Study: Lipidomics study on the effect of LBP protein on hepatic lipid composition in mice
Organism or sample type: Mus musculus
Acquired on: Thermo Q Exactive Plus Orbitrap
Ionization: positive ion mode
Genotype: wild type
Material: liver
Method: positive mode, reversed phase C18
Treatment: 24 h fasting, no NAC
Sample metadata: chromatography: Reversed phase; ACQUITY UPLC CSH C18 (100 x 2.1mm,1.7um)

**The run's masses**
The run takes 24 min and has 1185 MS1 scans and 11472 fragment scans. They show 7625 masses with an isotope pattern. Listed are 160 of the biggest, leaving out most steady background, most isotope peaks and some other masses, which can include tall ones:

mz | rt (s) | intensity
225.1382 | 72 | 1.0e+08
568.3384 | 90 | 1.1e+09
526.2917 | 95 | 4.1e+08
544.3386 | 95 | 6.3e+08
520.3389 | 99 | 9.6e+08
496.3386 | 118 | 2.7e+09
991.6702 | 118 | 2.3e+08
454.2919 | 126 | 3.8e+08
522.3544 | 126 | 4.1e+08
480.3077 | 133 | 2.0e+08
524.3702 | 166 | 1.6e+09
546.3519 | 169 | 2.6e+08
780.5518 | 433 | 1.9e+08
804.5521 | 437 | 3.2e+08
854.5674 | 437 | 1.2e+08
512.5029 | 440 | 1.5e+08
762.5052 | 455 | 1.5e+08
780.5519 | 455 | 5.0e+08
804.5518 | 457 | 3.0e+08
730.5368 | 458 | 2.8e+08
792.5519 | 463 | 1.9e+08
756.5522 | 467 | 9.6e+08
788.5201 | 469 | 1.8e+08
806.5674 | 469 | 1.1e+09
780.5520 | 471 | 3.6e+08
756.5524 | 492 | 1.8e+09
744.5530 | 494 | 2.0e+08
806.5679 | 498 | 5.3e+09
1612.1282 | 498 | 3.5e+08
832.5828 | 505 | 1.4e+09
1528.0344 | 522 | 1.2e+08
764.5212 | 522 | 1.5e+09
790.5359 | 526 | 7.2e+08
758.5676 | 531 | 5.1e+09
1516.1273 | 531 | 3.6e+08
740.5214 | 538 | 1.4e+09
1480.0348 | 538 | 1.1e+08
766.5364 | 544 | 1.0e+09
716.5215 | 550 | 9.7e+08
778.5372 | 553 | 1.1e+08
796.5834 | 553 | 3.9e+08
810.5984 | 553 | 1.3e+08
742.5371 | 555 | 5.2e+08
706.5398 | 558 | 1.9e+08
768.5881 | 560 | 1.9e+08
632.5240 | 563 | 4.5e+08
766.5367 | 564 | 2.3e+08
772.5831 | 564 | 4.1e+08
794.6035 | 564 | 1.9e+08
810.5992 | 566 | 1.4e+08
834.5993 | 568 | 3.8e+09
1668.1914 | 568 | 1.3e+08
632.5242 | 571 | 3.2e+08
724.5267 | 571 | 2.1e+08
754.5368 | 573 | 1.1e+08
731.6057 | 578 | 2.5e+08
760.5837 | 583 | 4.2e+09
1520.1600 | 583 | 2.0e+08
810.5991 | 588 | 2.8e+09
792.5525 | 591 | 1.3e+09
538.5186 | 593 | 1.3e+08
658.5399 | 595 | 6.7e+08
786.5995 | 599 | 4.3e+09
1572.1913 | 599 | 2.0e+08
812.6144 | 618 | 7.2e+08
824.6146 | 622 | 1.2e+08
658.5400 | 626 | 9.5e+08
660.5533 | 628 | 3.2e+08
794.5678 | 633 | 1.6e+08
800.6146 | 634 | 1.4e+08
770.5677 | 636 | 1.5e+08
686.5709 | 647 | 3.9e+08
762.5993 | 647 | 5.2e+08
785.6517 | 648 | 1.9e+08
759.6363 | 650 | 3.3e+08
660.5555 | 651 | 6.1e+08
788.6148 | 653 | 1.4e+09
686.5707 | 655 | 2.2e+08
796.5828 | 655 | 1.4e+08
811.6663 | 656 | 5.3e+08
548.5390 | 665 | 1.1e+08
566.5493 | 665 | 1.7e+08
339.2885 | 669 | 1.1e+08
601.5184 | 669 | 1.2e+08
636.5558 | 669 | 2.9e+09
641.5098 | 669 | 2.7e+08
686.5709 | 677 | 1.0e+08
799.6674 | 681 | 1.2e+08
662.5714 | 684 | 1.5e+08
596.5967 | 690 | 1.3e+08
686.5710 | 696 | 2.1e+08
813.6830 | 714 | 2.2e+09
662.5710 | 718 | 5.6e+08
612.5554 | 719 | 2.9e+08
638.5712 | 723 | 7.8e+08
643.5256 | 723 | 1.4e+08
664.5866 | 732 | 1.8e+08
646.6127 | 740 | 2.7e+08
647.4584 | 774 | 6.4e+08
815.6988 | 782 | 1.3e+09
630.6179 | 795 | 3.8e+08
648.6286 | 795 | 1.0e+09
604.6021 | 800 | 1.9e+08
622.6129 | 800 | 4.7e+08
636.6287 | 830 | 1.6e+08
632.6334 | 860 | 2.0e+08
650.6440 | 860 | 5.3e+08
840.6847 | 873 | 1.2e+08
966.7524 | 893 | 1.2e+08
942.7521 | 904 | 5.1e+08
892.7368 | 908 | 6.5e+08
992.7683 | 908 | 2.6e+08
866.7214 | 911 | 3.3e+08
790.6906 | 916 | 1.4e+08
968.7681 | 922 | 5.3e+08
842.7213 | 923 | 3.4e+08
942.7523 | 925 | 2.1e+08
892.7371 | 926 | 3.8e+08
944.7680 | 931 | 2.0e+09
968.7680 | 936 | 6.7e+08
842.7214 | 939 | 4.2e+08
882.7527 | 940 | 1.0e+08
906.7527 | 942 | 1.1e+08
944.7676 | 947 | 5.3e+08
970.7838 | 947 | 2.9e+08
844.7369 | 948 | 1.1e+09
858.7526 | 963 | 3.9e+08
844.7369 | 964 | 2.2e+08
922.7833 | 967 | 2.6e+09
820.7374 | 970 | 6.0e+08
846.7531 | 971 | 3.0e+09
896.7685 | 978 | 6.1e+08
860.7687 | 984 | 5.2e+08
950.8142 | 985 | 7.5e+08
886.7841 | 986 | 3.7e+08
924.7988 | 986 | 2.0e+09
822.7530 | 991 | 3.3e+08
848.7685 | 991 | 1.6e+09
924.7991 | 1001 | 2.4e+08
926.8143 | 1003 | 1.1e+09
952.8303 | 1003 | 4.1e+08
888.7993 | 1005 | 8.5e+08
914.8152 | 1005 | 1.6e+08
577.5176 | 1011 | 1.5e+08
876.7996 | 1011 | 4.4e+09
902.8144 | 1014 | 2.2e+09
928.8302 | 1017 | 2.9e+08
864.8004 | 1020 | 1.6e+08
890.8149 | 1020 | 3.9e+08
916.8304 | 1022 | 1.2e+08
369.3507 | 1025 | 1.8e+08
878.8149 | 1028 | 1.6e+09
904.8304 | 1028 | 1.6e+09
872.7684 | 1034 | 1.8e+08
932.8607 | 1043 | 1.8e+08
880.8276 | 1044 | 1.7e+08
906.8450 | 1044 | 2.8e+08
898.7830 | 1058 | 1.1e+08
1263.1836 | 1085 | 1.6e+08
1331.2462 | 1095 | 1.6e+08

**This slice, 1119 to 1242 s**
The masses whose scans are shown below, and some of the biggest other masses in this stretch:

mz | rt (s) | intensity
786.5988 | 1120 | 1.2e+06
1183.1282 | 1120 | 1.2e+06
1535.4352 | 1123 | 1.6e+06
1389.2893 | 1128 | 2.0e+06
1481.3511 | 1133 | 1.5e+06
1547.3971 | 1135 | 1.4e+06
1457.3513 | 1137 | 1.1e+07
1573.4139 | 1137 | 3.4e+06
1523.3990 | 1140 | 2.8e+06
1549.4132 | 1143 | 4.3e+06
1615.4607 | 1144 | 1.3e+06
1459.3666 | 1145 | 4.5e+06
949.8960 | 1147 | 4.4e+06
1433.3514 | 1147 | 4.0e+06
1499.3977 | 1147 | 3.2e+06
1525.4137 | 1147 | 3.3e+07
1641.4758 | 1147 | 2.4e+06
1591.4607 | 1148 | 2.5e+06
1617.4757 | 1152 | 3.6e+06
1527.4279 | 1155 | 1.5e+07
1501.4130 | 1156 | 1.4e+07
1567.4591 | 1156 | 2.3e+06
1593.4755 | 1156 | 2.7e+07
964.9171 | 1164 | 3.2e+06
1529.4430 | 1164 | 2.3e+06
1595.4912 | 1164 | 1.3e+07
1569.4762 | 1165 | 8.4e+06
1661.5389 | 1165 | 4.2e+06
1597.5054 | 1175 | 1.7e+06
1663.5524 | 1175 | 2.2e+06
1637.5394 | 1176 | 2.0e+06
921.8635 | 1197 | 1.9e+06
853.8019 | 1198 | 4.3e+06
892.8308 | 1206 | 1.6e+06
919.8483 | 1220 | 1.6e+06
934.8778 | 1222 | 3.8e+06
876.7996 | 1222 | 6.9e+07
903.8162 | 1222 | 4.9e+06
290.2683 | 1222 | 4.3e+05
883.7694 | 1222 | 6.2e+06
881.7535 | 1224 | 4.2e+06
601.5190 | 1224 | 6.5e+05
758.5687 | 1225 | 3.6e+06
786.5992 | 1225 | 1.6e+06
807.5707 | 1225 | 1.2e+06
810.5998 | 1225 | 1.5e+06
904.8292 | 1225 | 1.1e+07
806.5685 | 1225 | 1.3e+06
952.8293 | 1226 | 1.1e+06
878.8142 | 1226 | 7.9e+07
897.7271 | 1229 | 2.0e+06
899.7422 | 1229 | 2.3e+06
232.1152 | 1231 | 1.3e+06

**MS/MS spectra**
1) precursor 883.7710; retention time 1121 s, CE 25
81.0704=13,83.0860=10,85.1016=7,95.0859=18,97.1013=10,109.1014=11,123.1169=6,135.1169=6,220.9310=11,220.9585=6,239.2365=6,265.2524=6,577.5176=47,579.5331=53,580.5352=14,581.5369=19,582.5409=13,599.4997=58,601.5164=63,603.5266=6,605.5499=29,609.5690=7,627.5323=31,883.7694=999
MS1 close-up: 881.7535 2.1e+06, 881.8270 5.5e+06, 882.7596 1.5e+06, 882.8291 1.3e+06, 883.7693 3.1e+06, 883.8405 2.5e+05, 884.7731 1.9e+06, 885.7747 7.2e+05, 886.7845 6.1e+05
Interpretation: C55H104NaO6+; most likely C55H104O6 as [M+Na]+. No structure assigned. (p = 0.98). Likely class: Glycerolipids.
Annotated peaks: 883.7694: C55H104NaO6+ (precursor) | 627.5323: C39H72NaO4+ | 601.5164: C37H70NaO4+ | 599.4997: C37H68NaO4+ | 579.5331: C35H72NaO4+ | 265.2524: C18H33O+ | 239.2365: C16H31O+ | 135.1169: C10H15+ | 123.1169: C9H15+ | 109.1014: C8H13+ | 97.1013: C7H13+ | 95.0859: C7H11+ | 85.1016: C6H13+ | 83.0860: C6H11+ | 81.0704: C6H9+

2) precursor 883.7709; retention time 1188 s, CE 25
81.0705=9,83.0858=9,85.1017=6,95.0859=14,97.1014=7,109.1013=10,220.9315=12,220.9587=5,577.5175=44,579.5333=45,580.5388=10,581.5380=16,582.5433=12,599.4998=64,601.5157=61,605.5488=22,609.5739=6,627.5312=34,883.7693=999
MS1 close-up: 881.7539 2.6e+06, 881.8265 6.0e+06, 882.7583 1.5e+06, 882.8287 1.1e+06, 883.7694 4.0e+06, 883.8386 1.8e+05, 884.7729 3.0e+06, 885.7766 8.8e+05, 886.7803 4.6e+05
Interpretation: C55H104NaO6+; most likely C55H104O6 as [M+Na]+. No structure assigned. (p = 0.98). Likely class: Glycerolipids.
Annotated peaks: 883.7693: C55H104NaO6+ (precursor) | 627.5312: C39H72NaO4+ | 601.5157: C37H70NaO4+ | 599.4998: C37H68NaO4+ | 109.1013: C8H13+ | 97.1014: C7H13+ | 95.0859: C7H11+ | 85.1017: C6H13+ | 83.0858: C6H11+ | 81.0705: C6H9+

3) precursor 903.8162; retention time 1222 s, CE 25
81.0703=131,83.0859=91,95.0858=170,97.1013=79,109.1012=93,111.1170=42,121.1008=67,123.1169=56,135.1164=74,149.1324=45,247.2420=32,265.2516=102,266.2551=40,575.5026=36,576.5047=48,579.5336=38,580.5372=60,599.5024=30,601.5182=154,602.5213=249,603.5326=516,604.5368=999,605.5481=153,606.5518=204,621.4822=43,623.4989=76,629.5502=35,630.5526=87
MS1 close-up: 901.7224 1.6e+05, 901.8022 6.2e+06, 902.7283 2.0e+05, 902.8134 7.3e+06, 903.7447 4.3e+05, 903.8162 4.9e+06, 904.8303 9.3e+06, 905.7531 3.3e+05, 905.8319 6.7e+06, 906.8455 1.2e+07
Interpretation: Composition C57H108NO6+; not identified further. What was isolated is the M+1 isotope of that ion.

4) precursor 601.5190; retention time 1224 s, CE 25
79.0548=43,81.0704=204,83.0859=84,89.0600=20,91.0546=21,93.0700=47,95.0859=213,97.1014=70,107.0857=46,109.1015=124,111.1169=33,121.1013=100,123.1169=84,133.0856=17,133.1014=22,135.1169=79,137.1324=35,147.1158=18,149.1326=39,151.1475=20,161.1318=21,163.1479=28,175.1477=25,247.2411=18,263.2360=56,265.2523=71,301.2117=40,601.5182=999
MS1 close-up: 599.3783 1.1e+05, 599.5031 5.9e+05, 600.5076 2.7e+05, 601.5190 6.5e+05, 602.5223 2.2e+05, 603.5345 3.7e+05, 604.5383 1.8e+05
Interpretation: C39H69O4+; most likely C39H70O5 as [M+H-H2O]+. No structure assigned. (p = 0.94). Likely class: Glycerolipids.
Annotated peaks: 601.5182: C39H69O4+ (precursor) | 265.2523: C18H33O+ | 175.1477: C13H19+ | 163.1479: C12H19+ | 151.1475: C11H19+ | 149.1326: C11H17+ | 137.1324: C10H17+ | 135.1169: C10H15+ | 133.1014: C10H13+ | 123.1169: C9H15+ | 121.1013: C9H13+ | 111.1169: C8H15+ | 109.1015: C8H13+ | 107.0857: C8H11+ | 97.1014: C7H13+ | 95.0859: C7H11+ | 93.0700: C7H9+ | 91.0546: C7H7+ | 83.0859: C6H11+ | 81.0704: C6H9+ | 79.0548: C6H7+

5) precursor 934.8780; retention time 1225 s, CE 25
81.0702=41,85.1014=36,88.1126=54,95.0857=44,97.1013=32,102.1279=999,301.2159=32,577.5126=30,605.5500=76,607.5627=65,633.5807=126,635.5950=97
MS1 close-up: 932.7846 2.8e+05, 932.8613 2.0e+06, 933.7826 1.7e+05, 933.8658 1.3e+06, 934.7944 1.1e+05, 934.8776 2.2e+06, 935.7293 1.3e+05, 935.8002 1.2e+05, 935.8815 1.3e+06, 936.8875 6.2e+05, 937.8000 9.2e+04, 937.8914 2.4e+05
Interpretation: Composition C59H116NO6+; not identified further. (p = 0.98).
Annotated peaks: 633.5807: C41H77O4+ | 605.5500: C39H73O4+ | 95.0857: C7H11+ | 81.0702: C6H9+

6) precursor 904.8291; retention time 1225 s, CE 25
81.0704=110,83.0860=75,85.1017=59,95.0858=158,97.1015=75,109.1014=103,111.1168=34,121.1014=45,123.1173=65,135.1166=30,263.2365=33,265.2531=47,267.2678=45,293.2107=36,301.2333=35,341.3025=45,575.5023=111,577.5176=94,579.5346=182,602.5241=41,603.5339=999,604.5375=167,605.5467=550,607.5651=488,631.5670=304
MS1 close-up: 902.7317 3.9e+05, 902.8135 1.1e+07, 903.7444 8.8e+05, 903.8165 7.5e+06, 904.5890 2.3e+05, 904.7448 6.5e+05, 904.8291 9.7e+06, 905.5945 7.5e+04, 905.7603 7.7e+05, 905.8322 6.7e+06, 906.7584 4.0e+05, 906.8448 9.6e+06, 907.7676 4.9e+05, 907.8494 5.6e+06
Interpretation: [M+NH4]+ of TG 54:2, C57H106O6 (rule-based lipid annotation).
Annotated peaks: 631.5670: C41H75O4+ | 607.5651: C39H75O4+ | 603.5339: C39H71O4+ | 579.5346: C37H71O4+ | 577.5176: C37H69O4+ | 575.5023: C37H67O4+ | 267.2678: C18H35O+ | 265.2531: C18H33O+ | 123.1173: C9H15+ | 121.1014: C9H13+ | 109.1014: C8H13+ | 97.1015: C7H13+ | 95.0858: C7H11+ | 85.1017: C6H13+ | 83.0860: C6H11+ | 81.0704: C6H9+

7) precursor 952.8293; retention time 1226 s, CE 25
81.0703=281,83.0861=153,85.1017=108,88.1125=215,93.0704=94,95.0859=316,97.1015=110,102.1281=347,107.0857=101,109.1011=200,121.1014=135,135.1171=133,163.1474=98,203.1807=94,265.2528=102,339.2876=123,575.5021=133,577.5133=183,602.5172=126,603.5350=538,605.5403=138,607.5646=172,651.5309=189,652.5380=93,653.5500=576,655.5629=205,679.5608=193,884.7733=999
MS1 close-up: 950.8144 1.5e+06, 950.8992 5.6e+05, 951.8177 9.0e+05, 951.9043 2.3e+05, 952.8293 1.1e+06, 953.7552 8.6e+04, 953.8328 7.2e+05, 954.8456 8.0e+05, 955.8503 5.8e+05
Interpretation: Composition C61H110NO6+; not identified further. (p = 0.92). Likely class: Glycerolipids.
Annotated peaks: 884.7733: C56H102NO6+ (loss of C5H8) | 653.5500: C43H73O4+ | 607.5646: C39H75O4+ | 603.5350: C39H71O4+ | 602.5172: C38H68NO4+ | 575.5021: C37H67O4+ | 265.2528: C18H33O+ | 203.1807: C15H23+ | 135.1171: C10H15+ | 121.1014: C9H13+ | 109.1011: C8H13+ | 107.0857: C8H11+ | 97.1015: C7H13+ | 95.0859: C7H11+ | 93.0704: C7H9+ | 85.1017: C6H13+ | 83.0861: C6H11+ | 81.0703: C6H9+

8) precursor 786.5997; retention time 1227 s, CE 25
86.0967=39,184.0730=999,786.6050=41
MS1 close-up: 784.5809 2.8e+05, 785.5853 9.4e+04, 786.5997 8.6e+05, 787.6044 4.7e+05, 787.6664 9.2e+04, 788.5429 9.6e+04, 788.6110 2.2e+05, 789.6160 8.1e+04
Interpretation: Level 3: PC 36:2 | C44H84NO8P | [M+H]+.
Annotated peaks: 786.6050: C44H85NO8P+ (precursor) | 184.0730: C5H15NO4P+

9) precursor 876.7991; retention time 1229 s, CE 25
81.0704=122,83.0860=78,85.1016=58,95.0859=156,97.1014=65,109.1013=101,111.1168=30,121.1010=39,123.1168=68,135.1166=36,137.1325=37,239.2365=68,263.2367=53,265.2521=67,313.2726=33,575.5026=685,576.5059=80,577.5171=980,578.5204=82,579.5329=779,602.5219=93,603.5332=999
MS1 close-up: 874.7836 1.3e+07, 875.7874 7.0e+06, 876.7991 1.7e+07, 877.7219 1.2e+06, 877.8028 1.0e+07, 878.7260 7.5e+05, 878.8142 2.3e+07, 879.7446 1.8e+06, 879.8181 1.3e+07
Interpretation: Lipid: TG 52:2 (C55H102O6, [M+NH4]+). Only the total of carbons and double bonds is known.
Annotated peaks: 603.5332: C39H71O4+ | 575.5026: C37H67O4+ | 265.2521: C18H33O+ | 263.2367: C18H31O+ | 239.2365: C16H31O+ | 123.1168: C9H15+ | 109.1013: C8H13+ | 97.1014: C7H13+ | 95.0859: C7H11+ | 85.1016: C6H13+ | 83.0860: C6H11+ | 81.0704: C6H9+

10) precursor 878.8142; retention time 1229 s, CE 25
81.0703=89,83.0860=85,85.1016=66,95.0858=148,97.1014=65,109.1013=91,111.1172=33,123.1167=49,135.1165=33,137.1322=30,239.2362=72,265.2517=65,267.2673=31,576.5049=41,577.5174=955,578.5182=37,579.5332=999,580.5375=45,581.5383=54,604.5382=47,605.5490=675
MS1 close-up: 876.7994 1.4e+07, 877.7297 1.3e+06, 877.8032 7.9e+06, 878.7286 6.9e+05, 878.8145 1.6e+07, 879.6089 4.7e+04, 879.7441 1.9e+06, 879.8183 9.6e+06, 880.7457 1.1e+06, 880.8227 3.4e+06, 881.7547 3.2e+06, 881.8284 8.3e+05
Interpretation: [M+NH4]+ of TG 52:1, C55H104O6 (rule-based lipid annotation).
Annotated peaks: 605.5490: C39H73O4+ | 579.5332: C37H71O4+ | 123.1167: C9H15+ | 109.1013: C8H13+ | 97.1014: C7H13+ | 95.0858: C7H11+ | 85.1016: C6H13+ | 83.0860: C6H11+ | 81.0703: C6H9+

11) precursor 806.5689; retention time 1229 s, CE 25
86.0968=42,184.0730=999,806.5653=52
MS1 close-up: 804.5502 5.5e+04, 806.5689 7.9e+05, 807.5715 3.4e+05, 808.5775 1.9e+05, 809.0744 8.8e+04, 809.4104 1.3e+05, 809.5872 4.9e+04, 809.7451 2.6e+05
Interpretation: [M+H]+ of PC 38:6, C46H80NO8P. (p = 0.97).
Annotated peaks: 806.5653: C46H81NO8P+ (precursor) | 184.0730: C5H15NO4P+ | 86.0968: C5H12N+

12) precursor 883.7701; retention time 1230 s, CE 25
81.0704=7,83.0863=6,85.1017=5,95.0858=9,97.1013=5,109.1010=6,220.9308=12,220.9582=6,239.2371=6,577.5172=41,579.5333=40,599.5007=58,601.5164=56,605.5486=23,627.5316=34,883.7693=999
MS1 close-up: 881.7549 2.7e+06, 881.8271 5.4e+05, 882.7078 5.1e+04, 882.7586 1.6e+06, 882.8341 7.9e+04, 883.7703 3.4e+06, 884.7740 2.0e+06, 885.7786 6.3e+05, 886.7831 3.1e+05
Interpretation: C55H104NaO6+; most likely C55H104O6 as [M+Na]+. No structure assigned. (p = 0.98). Likely class: Glycerolipids.
Annotated peaks: 883.7693: C55H104NaO6+ (precursor) | 627.5316: C39H72NaO4+ | 605.5486: C37H74NaO4+ | 601.5164: C37H70NaO4+ | 599.5007: C37H68NaO4+ | 577.5172: C35H70NaO4+ | 239.2371: C16H31O+ | 109.1010: C8H13+ | 97.1013: C7H13+ | 95.0858: C7H11+ | 85.1017: C6H13+ | 83.0863: C6H11+ | 81.0704: C6H9+

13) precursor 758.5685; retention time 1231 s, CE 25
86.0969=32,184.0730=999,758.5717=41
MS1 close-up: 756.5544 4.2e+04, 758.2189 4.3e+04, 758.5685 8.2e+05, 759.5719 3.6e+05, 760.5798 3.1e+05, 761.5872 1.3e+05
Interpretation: [M+H]+ of PC 34:2, C42H80NO8P. (p = 0.99).
Annotated peaks: 758.5717: C42H81NO8P+ (precursor) | 184.0730: C5H15NO4P+

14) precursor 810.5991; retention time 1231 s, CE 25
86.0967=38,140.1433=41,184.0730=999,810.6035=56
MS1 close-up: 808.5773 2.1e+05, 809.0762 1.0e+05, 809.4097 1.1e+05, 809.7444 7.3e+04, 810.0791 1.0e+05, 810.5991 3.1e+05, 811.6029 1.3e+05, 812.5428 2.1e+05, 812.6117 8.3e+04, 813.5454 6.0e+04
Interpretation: phosphatidylcholine; PC 38:4; C46H84NO8P; [M+H]+.
Annotated peaks: 810.6035: C46H85NO8P+ (precursor) | 184.0730: C5H15NO4P+ | 140.1433: C9H18N+

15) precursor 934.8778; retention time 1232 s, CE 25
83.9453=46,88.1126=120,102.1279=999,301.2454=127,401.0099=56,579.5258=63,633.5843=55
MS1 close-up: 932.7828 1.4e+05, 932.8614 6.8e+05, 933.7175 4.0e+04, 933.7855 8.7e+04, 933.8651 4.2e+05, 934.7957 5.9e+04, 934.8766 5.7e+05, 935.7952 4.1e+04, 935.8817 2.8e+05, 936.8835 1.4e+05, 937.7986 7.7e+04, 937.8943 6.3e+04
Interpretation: Composition C59H116NO6+; not identified further. This scan alone may not settle the call. (p = 0.96).
Annotated peaks: 633.5843: C41H77O4+

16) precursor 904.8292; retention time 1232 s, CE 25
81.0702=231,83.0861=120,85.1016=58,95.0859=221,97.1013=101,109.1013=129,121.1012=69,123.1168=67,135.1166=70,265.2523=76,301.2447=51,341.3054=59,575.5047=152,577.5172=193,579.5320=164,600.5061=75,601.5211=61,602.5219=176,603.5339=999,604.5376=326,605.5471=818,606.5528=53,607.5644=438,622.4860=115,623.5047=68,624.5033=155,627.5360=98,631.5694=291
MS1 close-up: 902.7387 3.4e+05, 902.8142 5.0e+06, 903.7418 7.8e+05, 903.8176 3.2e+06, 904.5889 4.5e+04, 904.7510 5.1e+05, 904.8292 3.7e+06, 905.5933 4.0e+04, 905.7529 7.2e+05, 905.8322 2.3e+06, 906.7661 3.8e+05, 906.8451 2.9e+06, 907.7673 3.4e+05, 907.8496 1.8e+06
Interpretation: [M+NH4]+ of TG 54:2, C57H106O6 (rule-based lipid annotation).
Annotated peaks: 631.5694: C41H75O4+ | 607.5644: C39H75O4+ | 603.5339: C39H71O4+ | 575.5047: C37H67O4+ | 341.3054: C21H41O3+ | 265.2523: C18H33O+ | 135.1166: C10H15+ | 123.1168: C9H15+ | 121.1012: C9H13+ | 109.1013: C8H13+ | 97.1013: C7H13+ | 95.0859: C7H11+ | 85.1016: C6H13+ | 83.0861: C6H11+ | 81.0702: C6H9+

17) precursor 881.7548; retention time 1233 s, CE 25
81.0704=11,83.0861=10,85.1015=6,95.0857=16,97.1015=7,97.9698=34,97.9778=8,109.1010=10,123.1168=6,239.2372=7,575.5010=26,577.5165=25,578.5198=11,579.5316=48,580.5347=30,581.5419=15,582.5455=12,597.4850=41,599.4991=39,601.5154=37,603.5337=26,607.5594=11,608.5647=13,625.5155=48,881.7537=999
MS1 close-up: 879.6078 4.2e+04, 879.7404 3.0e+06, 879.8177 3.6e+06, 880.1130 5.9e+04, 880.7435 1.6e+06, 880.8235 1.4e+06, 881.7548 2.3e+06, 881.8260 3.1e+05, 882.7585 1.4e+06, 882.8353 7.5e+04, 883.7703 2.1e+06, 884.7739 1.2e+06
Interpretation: C55H102NaO6+; most likely C55H102O6 as [M+Na]+. No structure assigned. (p = 0.95). Likely class: Glycerolipids.
Annotated peaks: 881.7537: C55H102NaO6+ (precursor) | 625.5155: C39H70NaO4+ | 601.5154: C37H70NaO4+ | 597.4850: C37H66NaO4+ | 579.5316: C35H72NaO4+ | 577.5165: C35H70NaO4+ | 575.5010: C35H68NaO4+ | 239.2372: C16H31O+ | 123.1168: C9H15+ | 109.1010: C8H13+ | 97.1015: C7H13+ | 95.0857: C7H11+ | 85.1015: C6H13+ | 83.0861: C6H11+ | 81.0704: C6H9+

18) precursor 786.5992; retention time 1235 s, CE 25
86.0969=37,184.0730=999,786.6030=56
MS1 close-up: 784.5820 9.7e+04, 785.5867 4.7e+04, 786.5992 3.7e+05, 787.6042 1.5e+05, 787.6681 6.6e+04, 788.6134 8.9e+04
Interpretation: Fragments are those of a phosphatidylcholine. Mass fits PC 36:2, C44H84NO8P, as [M+H]+.
Annotated peaks: 786.6030: C44H85NO8P+ (precursor) | 184.0730: C5H15NO4P+

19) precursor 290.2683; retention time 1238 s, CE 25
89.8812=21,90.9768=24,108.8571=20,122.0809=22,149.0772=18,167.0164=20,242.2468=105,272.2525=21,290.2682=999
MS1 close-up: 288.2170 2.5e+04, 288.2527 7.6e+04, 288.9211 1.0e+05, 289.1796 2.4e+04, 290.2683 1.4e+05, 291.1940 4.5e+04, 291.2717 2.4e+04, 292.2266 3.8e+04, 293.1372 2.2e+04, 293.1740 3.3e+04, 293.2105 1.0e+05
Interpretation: Composition C16H36NO3+; not identified further. This scan alone may not settle the call.

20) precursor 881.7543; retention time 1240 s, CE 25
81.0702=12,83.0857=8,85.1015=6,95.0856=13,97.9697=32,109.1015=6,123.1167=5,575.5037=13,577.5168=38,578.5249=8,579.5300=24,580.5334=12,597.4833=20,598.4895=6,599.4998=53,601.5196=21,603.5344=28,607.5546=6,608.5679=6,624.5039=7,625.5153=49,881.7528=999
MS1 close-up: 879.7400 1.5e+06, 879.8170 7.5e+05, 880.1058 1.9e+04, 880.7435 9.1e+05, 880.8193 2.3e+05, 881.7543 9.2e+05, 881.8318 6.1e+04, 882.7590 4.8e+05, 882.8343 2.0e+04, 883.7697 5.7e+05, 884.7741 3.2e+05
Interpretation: Fragments with one fitting formula: 123.1167 C9H15+, 109.1015 C8H13+, 95.0856 C7H11+, 85.1015 C6H13+, 83.0857 C6H11+, 81.0702 C6H9+. No confident formula. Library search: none.

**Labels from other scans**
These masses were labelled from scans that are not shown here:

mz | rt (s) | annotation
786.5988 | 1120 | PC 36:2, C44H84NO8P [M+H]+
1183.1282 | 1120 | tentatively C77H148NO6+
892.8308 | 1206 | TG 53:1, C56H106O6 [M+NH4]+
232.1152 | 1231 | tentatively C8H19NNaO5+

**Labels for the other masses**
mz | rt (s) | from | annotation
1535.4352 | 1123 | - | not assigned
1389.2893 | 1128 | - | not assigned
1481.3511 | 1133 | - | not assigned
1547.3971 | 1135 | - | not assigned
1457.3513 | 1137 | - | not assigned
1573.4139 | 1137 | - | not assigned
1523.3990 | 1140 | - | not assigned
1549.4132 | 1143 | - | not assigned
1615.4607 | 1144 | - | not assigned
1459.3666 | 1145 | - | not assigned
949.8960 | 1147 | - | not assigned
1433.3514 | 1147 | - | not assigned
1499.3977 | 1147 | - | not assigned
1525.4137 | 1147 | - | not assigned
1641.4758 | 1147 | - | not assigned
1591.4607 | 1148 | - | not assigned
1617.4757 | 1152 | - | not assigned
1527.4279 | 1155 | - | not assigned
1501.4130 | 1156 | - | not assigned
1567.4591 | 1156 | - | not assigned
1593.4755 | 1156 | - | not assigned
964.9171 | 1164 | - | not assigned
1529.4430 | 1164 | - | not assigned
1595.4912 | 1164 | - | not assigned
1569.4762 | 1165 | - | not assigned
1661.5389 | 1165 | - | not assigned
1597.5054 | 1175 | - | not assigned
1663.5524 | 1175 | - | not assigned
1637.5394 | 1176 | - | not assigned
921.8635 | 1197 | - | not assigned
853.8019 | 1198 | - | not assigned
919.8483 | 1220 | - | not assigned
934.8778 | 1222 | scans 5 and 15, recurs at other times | C59H116NO6+ (perhaps background, or a peak's tail)
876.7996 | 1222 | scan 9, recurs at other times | TG 52:2, C55H102O6 [M+NH4]+ (perhaps background, or a peak's tail)
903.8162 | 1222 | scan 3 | perhaps an isotope peak of C57H108NO6+
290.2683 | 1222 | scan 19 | probably C16H36NO3+
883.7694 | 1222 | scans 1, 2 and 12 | probably C55H104O6 [M+Na]+
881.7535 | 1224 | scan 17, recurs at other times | probably C55H102O6 [M+Na]+ (perhaps background, or a peak's tail)
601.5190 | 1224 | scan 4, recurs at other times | probably C39H70O5 [M+H-H2O]+ (perhaps background, or a peak's tail)
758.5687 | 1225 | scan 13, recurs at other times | PC 34:2, C42H80NO8P [M+H]+ (perhaps background, or a peak's tail)
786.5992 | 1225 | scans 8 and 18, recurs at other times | PC 36:2, C44H84NO8P [M+H]+ (perhaps background, or a peak's tail)
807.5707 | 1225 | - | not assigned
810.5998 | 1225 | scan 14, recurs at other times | PC 38:4, C46H84NO8P [M+H]+ (perhaps background, or a peak's tail)
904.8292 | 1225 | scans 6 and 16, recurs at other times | TG 54:2, C57H106O6 [M+NH4]+ (perhaps background, or a peak's tail)
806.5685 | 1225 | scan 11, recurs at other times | PC 38:6, C46H80NO8P [M+H]+ (perhaps background, or a peak's tail)
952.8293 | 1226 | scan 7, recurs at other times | C61H110NO6+ (perhaps background, or a peak's tail)
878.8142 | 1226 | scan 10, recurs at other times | TG 52:1, C55H104O6 [M+NH4]+ (perhaps background, or a peak's tail)
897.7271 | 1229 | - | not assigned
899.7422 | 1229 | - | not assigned